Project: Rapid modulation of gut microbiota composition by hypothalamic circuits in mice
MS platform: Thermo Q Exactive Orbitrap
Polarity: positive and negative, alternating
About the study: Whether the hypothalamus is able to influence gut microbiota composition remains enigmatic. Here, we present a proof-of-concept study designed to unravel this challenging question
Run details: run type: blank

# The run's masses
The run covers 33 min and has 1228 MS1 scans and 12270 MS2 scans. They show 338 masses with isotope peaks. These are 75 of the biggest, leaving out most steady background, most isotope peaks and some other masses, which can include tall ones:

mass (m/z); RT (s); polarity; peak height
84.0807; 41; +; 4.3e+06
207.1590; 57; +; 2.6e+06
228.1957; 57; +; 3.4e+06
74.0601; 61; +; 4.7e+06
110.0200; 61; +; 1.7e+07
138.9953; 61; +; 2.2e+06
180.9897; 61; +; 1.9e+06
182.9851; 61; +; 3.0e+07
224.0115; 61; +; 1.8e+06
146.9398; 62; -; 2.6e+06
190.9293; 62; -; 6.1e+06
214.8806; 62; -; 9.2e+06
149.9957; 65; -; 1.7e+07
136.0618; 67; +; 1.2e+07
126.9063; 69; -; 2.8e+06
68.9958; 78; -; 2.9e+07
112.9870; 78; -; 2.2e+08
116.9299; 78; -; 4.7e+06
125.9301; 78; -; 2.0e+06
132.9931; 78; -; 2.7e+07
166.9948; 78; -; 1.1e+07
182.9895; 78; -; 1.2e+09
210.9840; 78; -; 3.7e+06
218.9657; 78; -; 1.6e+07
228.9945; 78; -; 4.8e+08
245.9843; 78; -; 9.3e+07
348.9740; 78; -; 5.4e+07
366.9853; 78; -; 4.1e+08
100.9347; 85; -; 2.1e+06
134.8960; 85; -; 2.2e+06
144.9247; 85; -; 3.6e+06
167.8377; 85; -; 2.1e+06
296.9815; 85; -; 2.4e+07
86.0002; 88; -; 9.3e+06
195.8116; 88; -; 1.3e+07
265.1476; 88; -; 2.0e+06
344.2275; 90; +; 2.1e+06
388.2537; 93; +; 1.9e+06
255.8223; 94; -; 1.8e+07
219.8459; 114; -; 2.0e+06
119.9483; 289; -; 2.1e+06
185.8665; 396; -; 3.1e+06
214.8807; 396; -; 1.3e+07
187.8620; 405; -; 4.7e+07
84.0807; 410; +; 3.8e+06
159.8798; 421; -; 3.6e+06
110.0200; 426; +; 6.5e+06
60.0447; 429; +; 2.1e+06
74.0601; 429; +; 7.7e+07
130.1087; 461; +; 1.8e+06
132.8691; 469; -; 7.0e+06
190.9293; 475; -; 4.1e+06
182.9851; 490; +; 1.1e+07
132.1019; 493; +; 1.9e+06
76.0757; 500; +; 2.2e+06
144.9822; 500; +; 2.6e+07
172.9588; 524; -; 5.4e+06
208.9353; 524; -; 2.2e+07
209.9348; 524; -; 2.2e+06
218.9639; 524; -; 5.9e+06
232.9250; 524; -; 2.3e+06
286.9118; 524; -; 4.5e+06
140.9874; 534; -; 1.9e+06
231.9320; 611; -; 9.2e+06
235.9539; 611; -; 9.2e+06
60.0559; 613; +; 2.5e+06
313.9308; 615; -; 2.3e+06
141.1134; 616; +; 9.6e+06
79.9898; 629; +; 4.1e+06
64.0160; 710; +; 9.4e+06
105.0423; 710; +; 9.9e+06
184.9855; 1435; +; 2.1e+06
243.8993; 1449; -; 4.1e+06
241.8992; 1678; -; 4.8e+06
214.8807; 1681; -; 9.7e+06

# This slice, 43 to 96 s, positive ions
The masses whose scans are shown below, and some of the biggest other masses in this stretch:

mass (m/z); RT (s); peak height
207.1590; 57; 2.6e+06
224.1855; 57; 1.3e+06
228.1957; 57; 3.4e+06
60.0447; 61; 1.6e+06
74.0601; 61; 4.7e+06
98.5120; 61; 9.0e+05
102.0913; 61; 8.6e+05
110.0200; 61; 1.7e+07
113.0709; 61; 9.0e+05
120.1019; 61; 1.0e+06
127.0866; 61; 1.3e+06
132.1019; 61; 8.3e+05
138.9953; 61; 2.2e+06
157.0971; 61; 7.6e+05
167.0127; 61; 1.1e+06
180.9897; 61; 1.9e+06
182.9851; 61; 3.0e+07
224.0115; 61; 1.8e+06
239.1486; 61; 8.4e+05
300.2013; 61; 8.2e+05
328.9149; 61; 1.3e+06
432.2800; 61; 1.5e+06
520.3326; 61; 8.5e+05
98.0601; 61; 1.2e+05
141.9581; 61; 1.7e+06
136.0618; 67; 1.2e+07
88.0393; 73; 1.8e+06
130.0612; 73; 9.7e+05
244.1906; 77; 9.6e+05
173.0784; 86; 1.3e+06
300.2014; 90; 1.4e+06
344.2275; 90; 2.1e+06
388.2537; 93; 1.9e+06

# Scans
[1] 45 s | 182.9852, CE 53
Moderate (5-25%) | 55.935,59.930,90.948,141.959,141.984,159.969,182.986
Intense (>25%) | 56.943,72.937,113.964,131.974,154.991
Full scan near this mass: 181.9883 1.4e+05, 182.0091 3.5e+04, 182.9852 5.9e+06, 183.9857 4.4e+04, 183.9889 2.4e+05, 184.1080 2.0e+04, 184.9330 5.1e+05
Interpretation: Likely inorganic or metal-containing ion.

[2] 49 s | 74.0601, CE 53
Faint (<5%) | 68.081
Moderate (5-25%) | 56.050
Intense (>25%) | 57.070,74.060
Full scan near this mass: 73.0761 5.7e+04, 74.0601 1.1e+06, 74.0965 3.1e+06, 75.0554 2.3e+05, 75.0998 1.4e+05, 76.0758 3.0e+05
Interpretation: Best ion formula, uncertain: C3H8NO+. The spectrum may be mixed.

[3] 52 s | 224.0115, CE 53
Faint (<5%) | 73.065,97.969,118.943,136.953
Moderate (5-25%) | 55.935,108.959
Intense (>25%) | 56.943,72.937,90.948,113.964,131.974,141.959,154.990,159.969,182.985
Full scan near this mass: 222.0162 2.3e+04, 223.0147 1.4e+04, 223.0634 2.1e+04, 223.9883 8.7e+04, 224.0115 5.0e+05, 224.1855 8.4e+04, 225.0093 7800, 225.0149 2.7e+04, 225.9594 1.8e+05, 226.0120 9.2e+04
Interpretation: Likely inorganic or metal-containing ion.

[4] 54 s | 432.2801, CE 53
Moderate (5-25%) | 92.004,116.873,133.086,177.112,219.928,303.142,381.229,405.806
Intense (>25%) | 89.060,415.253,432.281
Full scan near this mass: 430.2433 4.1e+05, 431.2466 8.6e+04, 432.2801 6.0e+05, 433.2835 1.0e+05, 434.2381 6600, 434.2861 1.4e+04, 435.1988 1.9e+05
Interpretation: Likely Nonaethylene glycol, OCCOCCOCCOCCOCCOCCOCCOCCOCCO or a close isomer (C18H38O10, [M+NH4]+).
Assigned peaks:
  432.281 = C18H42NO10+ (precursor)
  415.253 = C18H39O10+ (NH3 lost)
  177.112 = C8H17O4+
  133.086 = C6H13O3+
  89.060 = C4H9O2+
Possible structures for C18H38O10 [M+NH4]+ (probability):
  Nonaethylene glycol, OCCOCCOCCOCCOCCOCCOCCOCCOCCO: 0.32
  something else: 0.68

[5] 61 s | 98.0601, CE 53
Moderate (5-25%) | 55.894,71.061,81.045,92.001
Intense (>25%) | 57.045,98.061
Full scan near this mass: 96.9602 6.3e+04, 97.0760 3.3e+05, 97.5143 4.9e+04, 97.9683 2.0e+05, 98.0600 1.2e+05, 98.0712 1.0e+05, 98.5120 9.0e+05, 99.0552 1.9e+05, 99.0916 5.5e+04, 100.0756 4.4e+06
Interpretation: Best ion formula, uncertain: C5H8NO+. May be an in-source fragment. The spectrum may be mixed.

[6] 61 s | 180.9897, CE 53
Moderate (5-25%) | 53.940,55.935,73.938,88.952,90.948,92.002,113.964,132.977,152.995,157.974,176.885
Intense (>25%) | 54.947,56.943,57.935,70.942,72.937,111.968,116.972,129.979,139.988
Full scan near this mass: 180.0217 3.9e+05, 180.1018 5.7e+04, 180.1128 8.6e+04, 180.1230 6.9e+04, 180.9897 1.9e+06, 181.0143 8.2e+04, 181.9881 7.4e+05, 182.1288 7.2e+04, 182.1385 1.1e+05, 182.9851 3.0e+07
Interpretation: Likely inorganic or metal-containing ion.

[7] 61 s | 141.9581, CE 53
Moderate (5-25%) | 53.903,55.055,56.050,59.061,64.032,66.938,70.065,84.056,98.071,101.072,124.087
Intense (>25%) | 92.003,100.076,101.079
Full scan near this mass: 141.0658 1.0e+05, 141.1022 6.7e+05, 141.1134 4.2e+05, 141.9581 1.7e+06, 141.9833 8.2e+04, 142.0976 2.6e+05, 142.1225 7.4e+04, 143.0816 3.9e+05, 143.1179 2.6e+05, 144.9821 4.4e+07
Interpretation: No confident match or formula.

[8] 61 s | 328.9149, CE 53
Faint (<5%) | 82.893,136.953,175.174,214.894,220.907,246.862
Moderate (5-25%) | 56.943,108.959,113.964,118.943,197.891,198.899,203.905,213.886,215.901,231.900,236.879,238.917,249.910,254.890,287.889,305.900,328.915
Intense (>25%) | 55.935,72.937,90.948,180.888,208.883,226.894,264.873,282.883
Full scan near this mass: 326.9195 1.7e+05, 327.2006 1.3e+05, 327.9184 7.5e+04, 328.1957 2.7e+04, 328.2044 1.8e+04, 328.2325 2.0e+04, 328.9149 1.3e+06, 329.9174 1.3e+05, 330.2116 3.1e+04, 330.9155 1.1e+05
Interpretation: Likely inorganic or metal-containing ion.

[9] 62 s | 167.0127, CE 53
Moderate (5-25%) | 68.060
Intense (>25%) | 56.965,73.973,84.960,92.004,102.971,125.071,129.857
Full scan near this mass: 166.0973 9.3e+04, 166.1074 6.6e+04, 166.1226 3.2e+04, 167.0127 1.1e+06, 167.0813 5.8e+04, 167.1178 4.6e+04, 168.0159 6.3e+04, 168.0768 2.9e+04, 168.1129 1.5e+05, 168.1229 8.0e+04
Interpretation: Likely inorganic or metal-containing ion.

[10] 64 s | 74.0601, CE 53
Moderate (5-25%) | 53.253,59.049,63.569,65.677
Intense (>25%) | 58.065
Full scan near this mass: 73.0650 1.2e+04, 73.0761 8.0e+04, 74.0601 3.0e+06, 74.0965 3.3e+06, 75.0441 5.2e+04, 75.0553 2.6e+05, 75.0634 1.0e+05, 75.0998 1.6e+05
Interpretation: Ion formula C3H8NO+; adduct and structure open. A better scan would help confirm this. The spectrum may be mixed.

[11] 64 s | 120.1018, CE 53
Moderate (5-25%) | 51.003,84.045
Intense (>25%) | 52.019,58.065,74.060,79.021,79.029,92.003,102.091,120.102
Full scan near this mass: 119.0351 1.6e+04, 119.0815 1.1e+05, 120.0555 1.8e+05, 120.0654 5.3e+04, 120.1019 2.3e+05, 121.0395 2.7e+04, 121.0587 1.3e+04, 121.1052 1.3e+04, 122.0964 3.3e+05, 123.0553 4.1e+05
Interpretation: Ion C5H14NO2+, likely [M+H]+ of C5H13NO2; structure open. The spectrum may be mixed.

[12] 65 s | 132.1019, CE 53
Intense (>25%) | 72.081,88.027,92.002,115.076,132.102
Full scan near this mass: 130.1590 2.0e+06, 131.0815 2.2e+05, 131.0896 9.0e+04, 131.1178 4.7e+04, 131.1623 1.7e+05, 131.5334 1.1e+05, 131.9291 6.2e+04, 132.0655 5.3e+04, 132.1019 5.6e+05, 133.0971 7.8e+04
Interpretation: Ion formula C6H14NO2+; adduct and structure open.
Assigned peaks:
  132.102 = C6H14NO2+ (precursor)
  115.076 = C6H11O2+ (NH3 lost)
  72.081 = C4H10N+ (C2H4O2 lost)

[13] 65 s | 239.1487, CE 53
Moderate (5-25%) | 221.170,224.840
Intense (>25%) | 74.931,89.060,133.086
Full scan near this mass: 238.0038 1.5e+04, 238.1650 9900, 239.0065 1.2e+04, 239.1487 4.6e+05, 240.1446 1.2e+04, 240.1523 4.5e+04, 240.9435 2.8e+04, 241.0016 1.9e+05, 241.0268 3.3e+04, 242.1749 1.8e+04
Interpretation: Ion C10H23O6+, likely [M+H]+ of C10H22O6; structure open.
Assigned peaks:
  133.086 = C6H13O3+ (C4H10O3 lost)
  89.060 = C4H9O2+ (C6H14O4 lost)
Possible structures for C10H22O6 [M+H]+ (probability):
  pentaethylene glycol, OCCOCCOCCOCCOCCO: 0.36
  something else: 0.64

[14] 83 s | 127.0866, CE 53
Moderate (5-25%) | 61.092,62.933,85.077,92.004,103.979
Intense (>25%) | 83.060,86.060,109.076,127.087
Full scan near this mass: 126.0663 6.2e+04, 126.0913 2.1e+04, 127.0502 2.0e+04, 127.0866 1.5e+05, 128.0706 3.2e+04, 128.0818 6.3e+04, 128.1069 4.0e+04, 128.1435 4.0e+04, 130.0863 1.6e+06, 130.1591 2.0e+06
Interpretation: Ion formula C6H11N2O+; adduct and structure open.
Assigned peaks:
  127.087 = C6H11N2O+ (precursor)
  109.076 = C6H9N2+ (H2O lost)
  86.060 = C4H8NO+ (C2H3N lost)
  85.077 = C4H9N2+ (C2H2O lost)
  83.060 = C4H7N2+ (C2H4O lost)

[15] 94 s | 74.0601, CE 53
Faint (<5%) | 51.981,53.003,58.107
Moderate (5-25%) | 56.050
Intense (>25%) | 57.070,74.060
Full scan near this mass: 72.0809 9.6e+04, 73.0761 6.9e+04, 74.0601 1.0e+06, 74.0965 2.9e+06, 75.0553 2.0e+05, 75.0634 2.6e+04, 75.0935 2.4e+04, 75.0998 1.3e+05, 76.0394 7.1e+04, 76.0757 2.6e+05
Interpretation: Ion C3H8NO+, likely [M+H]+ of C3H7NO; structure open. The spectrum may be mixed.

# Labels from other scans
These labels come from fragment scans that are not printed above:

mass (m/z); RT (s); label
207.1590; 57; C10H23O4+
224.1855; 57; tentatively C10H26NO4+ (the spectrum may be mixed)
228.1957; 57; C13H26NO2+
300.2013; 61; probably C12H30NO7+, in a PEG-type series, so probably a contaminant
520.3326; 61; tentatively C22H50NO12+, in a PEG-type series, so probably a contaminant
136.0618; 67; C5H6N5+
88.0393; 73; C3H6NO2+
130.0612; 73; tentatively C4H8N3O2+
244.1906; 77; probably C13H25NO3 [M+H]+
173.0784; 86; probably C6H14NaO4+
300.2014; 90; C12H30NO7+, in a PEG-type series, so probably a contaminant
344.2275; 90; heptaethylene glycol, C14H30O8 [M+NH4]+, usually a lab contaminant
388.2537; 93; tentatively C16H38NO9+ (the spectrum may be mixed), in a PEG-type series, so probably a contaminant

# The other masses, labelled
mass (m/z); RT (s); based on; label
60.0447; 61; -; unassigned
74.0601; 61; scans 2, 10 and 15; probably C3H7NO [M+H]+ (the spectrum may be mixed)
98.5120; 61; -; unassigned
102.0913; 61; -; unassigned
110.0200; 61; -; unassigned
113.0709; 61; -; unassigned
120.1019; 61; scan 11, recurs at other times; probably C5H13NO2 [M+H]+ (the spectrum may be mixed) (perhaps background, or a peak's tail)
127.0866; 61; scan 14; C6H11N2O+
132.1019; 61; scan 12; C6H14NO2+
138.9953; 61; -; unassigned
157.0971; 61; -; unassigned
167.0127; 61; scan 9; probably an inorganic or metal-containing ion
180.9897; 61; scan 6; probably an inorganic or metal-containing ion
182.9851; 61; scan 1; probably an inorganic or metal-containing ion
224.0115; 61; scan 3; probably an inorganic or metal-containing ion
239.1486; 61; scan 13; probably C10H22O6 [M+H]+
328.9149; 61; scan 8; probably an inorganic or metal-containing ion
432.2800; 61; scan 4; likely Nonaethylene glycol or an isomer, C18H38O10 [M+NH4]+, usually a lab contaminant
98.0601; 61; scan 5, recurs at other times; tentatively C5H8NO+ (the spectrum may be mixed) (perhaps background, or a peak's tail)
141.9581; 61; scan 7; unassigned